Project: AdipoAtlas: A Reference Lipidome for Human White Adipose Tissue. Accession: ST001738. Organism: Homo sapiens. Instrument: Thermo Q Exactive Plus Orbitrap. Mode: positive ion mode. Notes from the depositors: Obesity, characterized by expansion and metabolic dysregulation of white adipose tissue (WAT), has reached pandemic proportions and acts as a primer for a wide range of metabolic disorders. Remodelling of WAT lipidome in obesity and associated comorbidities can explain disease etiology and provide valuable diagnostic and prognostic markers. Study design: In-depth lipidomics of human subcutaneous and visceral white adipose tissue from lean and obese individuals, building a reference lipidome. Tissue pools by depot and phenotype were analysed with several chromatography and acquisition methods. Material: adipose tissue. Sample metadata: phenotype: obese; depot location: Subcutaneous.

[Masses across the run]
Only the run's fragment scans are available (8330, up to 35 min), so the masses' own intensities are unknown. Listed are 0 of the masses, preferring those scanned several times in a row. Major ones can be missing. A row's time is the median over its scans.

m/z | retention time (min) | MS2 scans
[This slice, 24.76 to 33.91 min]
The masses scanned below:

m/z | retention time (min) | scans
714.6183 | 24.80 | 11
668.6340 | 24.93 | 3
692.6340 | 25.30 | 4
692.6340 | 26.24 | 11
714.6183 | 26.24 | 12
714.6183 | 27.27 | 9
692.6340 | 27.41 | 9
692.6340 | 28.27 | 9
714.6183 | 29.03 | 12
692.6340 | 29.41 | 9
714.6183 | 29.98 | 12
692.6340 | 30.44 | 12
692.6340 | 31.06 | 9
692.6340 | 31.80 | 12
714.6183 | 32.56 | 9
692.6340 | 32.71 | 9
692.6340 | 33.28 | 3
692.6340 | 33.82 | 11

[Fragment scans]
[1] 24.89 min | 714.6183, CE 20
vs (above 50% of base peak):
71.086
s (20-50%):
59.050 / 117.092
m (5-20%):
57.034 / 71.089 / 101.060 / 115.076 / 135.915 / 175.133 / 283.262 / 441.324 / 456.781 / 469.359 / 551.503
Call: Best ion formula, uncertain: C47H81NNaO2+. This ion alone may not settle the call. (p = 0.56).
Peak formulas, by exact mass:
  57.034: C3H5O+
  59.050: C3H7O+
  71.086: C5H11+
  101.060: C5H9O2+
  115.076: C6H11O2+
  117.092: C6H13O2+
  283.262: C18H35O2+

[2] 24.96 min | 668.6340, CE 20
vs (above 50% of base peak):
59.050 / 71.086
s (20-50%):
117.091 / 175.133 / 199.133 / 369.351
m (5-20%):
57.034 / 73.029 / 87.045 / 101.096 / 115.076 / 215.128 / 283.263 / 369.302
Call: Likely the lipid CE 18:1 (C45H78O2, [M+NH4]+). This scan alone may not settle the call. (p = 0.77).
Peak formulas, by exact mass:
  57.034: C3H5O+
  59.050: C3H7O+
  71.086: C5H11+
  73.029: C3H5O2+
  87.045: C4H7O2+
  101.096: C6H13O+
  115.076: C6H11O2+
  117.091: C6H13O2+
  283.263: C18H35O2+
  369.351: C27H45+

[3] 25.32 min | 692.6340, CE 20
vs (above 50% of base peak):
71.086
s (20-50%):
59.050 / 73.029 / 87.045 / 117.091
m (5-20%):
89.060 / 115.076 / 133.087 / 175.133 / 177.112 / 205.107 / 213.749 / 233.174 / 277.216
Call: Best ion formula, uncertain: C47H82NO2+. (p = 0.71).
Peak formulas, by exact mass:
  59.050: C3H7O+
  71.086: C5H11+
  73.029: C3H5O2+
  87.045: C4H7O2+
  115.076: C6H11O2+
  117.091: C6H13O2+
  277.216: C18H29O2+

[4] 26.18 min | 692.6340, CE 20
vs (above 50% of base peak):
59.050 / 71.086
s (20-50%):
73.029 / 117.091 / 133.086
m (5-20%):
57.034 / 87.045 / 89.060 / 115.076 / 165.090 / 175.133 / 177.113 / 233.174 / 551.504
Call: Best ion formula, uncertain: C47H82NO2+. (p = 0.56).
Possible structures for C47H78O2 [M+NH4]+ (probability):
  CCCCCC=CCC=CCC=CCCCCC(=O)OC1CCC2(C)C(=CCC3C2CCC2(C)C(C(C)CCC(CC)C(C)C)CCC32)C1, p=6%
  CCCCCC=CCC=CCC=CCC=CCCCC(=O)OC1CCC2(C)C(CCC3C2CCC2(C)C(C(C)CCCC(C)C)CCC32)C1, p=5%
  none of these, p=89%
Peak formulas, by exact mass:
  57.034: C3H5O+
  59.050: C3H7O+
  71.086: C5H11+
  73.029: C3H5O2+
  87.045: C4H7O2+
  115.076: C6H11O2+
  117.091: C6H13O2+
  165.090: C10H13O2+

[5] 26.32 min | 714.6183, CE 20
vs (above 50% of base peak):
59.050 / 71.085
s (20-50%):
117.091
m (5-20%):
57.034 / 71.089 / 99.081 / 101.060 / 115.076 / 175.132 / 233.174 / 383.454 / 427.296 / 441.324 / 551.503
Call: Best ion formula, uncertain: C47H81NNaO2+. This ion alone may not settle the call. (p = 0.60).
Peak formulas, by exact mass:
  57.034: C3H5O+
  59.050: C3H7O+
  71.085: C5H11+
  99.081: C6H11O+
  101.060: C5H9O2+
  115.076: C6H11O2+
  117.091: C6H13O2+

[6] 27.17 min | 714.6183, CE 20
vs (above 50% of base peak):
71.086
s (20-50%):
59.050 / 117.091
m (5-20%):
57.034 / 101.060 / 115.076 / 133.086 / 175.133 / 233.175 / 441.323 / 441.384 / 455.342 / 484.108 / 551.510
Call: Best ion formula, uncertain: C47H81NNaO2+. This ion alone may not settle the call. (p = 0.57).
Peak formulas, by exact mass:
  57.034: C3H5O+
  59.050: C3H7O+
  71.086: C5H11+
  101.060: C5H9O2+
  115.076: C6H11O2+
  117.091: C6H13O2+

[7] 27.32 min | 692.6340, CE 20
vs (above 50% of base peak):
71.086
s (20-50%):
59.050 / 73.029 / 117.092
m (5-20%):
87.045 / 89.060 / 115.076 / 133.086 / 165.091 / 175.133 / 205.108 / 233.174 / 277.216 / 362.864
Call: Best ion formula, uncertain: C47H82NO2+. (p = 0.71).
Peak formulas, by exact mass:
  59.050: C3H7O+
  71.086: C5H11+
  73.029: C3H5O2+
  87.045: C4H7O2+
  115.076: C6H11O2+
  117.092: C6H13O2+
  165.091: C10H13O2+
  277.216: C18H29O2+

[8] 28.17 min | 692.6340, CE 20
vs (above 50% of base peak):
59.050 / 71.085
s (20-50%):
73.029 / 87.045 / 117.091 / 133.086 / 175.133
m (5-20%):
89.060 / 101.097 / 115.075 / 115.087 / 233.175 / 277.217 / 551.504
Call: Best ion formula, uncertain: C47H82NO2+. (p = 0.56).
Possible structures for C47H78O2 [M+NH4]+ (probability):
  CCCCCC=CCC=CCC=CCCCCC(=O)OC1CCC2(C)C(=CCC3C2CCC2(C)C(C(C)CCC(CC)C(C)C)CCC32)C1, p=6%
  CCCCCC=CCC=CCC=CCC=CCCCC(=O)OC1CCC2(C)C(CCC3C2CCC2(C)C(C(C)CCCC(C)C)CCC32)C1, p=5%
  none of these, p=89%
Peak formulas, by exact mass:
  59.050: C3H7O+
  71.085: C5H11+
  73.029: C3H5O2+
  87.045: C4H7O2+
  101.097: C6H13O+
  115.075: C6H11O2+
  117.091: C6H13O2+
  277.217: C18H29O2+

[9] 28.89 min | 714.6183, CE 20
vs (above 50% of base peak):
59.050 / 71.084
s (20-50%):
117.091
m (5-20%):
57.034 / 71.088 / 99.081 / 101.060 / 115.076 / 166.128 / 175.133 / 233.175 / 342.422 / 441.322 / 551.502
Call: Best ion formula, uncertain: C47H81NNaO2+. This ion alone may not settle the call. (p = 0.51).
Peak formulas, by exact mass:
  57.034: C3H5O+
  59.050: C3H7O+
  71.084: C5H11+
  99.081: C6H11O+
  101.060: C5H9O2+
  115.076: C6H11O2+
  117.091: C6H13O2+

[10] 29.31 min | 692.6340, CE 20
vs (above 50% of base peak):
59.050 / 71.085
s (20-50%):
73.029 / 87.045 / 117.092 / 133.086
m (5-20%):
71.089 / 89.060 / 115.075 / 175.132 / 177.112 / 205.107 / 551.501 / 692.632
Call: Best ion formula, uncertain: C47H82NO2+. (p = 0.56).
Possible structures for C47H78O2 [M+NH4]+ (probability):
  CCCCCC=CCC=CCC=CCCCCC(=O)OC1CCC2(C)C(=CCC3C2CCC2(C)C(C(C)CCC(CC)C(C)C)CCC32)C1, p=6%
  CCCCCC=CCC=CCC=CCC=CCCCC(=O)OC1CCC2(C)C(CCC3C2CCC2(C)C(C(C)CCCC(C)C)CCC32)C1, p=5%
  none of these, p=89%
Peak formulas, by exact mass:
  59.050: C3H7O+
  71.085: C5H11+
  73.029: C3H5O2+
  87.045: C4H7O2+
  115.075: C6H11O2+
  117.092: C6H13O2+
  692.632: C47H82NO2+ precursor

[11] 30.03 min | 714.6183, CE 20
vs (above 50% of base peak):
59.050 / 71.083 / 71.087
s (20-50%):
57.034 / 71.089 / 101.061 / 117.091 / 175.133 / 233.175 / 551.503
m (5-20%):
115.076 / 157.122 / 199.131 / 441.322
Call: Best ion formula, uncertain: C47H81NNaO2+. This ion alone may not settle the call. (p = 0.58).
Peak formulas, by exact mass:
  57.034: C3H5O+
  59.050: C3H7O+
  71.087: C5H11+
  101.061: C5H9O2+
  115.076: C6H11O2+
  117.091: C6H13O2+

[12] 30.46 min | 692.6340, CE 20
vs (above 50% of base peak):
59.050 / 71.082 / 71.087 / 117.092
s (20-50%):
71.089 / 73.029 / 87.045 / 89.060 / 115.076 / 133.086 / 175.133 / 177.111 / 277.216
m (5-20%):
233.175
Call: Best ion formula, uncertain: C47H82NO2+. (p = 0.71).
Peak formulas, by exact mass:
  59.050: C3H7O+
  71.087: C5H11+
  73.029: C3H5O2+
  87.045: C4H7O2+
  115.076: C6H11O2+
  117.092: C6H13O2+
  277.216: C18H29O2+

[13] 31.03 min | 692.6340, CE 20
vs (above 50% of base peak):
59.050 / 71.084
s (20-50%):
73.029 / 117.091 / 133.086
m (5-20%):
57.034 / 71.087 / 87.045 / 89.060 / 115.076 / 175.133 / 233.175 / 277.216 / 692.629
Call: Best ion formula, uncertain: C47H82NO2+. (p = 0.60).
Possible structures for C47H78O2 [M+NH4]+ (probability):
  CCC=CCC=CCC=CCCCCCCCCC(=O)OC1CCC2(C)C(=CCC3C2CCC2(C)C(C(C)CCC(C)C(C)C)CCC32)C1, p=4%
  CCCCCC=CCC=CCC=CCCCCC(=O)OC1CCC2(C)C(=CCC3C2CCC2(C)C(C(C)CCC(CC)C(C)C)CCC32)C1, p=3%
  none of these, p=93%
Peak formulas, by exact mass:
  57.034: C3H5O+
  59.050: C3H7O+
  71.084: C5H11+
  73.029: C3H5O2+
  87.045: C4H7O2+
  115.076: C6H11O2+
  117.091: C6H13O2+
  277.216: C18H29O2+
  692.629: C47H82NO2+ precursor

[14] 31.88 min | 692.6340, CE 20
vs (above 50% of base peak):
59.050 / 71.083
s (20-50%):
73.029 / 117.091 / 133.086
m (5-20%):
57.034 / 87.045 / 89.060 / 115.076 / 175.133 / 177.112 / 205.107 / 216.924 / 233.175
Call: Best ion formula, uncertain: C47H82NO2+.

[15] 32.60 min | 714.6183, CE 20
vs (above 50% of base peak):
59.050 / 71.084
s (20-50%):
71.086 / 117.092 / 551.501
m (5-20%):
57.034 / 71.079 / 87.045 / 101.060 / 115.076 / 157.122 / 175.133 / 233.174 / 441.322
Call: Best ion formula, uncertain: C47H81NNaO2+. This ion alone may not settle the call. (p = 0.63).
Peak formulas, by exact mass:
  57.034: C3H5O+
  59.050: C3H7O+
  71.086: C5H11+
  87.045: C4H7O2+
  101.060: C5H9O2+
  115.076: C6H11O2+
  117.092: C6H13O2+

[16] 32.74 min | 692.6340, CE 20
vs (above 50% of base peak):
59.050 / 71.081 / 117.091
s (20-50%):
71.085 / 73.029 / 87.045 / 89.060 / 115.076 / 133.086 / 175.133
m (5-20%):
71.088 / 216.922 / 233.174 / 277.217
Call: Best ion formula, uncertain: C47H82NO2+. (p = 0.60).
Possible structures for C47H78O2 [M+NH4]+ (probability):
  CCC=CCC=CCC=CCCCCCCCCC(=O)OC1CCC2(C)C(=CCC3C2CCC2(C)C(C(C)CCC(C)C(C)C)CCC32)C1, p=4%
  CCCCCC=CCC=CCC=CCCCCC(=O)OC1CCC2(C)C(=CCC3C2CCC2(C)C(C(C)CCC(CC)C(C)C)CCC32)C1, p=3%
  none of these, p=93%
Peak formulas, by exact mass:
  59.050: C3H7O+
  71.085: C5H11+
  73.029: C3H5O2+
  87.045: C4H7O2+
  115.076: C6H11O2+
  117.091: C6H13O2+
  277.217: C18H29O2+

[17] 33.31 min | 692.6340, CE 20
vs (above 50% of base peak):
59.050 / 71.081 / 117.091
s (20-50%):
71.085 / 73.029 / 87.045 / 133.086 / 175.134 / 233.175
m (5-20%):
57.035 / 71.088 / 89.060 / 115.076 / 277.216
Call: Best ion formula, uncertain: C47H82NO2+. (p = 0.60).
Possible structures for C47H78O2 [M+NH4]+ (probability):
  CCC=CCC=CCC=CCCCCCCCCC(=O)OC1CCC2(C)C(=CCC3C2CCC2(C)C(C(C)CCC(C)C(C)C)CCC32)C1, p=4%
  CCCCCC=CCC=CCC=CCCCCC(=O)OC1CCC2(C)C(=CCC3C2CCC2(C)C(C(C)CCC(CC)C(C)C)CCC32)C1, p=3%
  none of these, p=93%
Peak formulas, by exact mass:
  57.035: C3H5O+
  59.050: C3H7O+
  71.085: C5H11+
  73.029: C3H5O2+
  87.045: C4H7O2+
  115.076: C6H11O2+
  117.091: C6H13O2+
  277.216: C18H29O2+

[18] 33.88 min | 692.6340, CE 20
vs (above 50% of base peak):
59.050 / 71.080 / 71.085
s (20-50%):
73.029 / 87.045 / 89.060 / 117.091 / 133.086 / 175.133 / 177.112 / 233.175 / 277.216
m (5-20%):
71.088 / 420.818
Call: Best ion formula, uncertain: C47H82NO2+. (p = 0.60).
Possible structures for C47H78O2 [M+NH4]+ (probability):
  CCC=CCC=CCC=CCCCCCCCCC(=O)OC1CCC2(C)C(=CCC3C2CCC2(C)C(C(C)CCC(C)C(C)C)CCC32)C1, p=4%
  CCCCCC=CCC=CCC=CCCCCC(=O)OC1CCC2(C)C(=CCC3C2CCC2(C)C(C(C)CCC(CC)C(C)C)CCC32)C1, p=3%
  none of these, p=93%
Peak formulas, by exact mass:
  59.050: C3H7O+
  71.085: C5H11+
  73.029: C3H5O2+
  87.045: C4H7O2+
  117.091: C6H13O2+
  277.216: C18H29O2+

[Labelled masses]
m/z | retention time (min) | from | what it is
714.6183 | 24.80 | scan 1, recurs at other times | tentatively C47H81NNaO2+ (perhaps background, or a peak's tail)
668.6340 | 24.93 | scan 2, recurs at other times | likely CE 18:1, C45H78O2 [M+NH4]+ (perhaps background, or a peak's tail)
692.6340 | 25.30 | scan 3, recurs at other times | tentatively C47H82NO2+ (perhaps background, or a peak's tail)
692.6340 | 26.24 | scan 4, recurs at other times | tentatively C47H82NO2+ (perhaps background, or a peak's tail)
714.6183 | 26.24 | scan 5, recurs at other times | tentatively C47H81NNaO2+ (perhaps background, or a peak's tail)
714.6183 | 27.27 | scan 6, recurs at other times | tentatively C47H81NNaO2+ (perhaps background, or a peak's tail)
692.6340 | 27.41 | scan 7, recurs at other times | tentatively C47H82NO2+ (perhaps background, or a peak's tail)
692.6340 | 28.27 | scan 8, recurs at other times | tentatively C47H82NO2+ (perhaps background, or a peak's tail)
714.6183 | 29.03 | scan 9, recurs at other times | tentatively C47H81NNaO2+ (perhaps background, or a peak's tail)
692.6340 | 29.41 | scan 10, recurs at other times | tentatively C47H82NO2+ (perhaps background, or a peak's tail)
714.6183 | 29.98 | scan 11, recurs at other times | tentatively C47H81NNaO2+ (perhaps background, or a peak's tail)
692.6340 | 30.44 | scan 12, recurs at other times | tentatively C47H82NO2+ (perhaps background, or a peak's tail)
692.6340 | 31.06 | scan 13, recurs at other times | tentatively C47H82NO2+ (perhaps background, or a peak's tail)
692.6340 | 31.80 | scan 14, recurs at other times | tentatively C47H82NO2+ (perhaps background, or a peak's tail)
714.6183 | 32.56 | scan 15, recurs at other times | tentatively C47H81NNaO2+ (perhaps background, or a peak's tail)
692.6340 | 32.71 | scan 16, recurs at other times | tentatively C47H82NO2+ (perhaps background, or a peak's tail)
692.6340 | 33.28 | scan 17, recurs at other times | tentatively C47H82NO2+ (perhaps background, or a peak's tail)
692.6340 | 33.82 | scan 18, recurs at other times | tentatively C47H82NO2+ (perhaps background, or a peak's tail)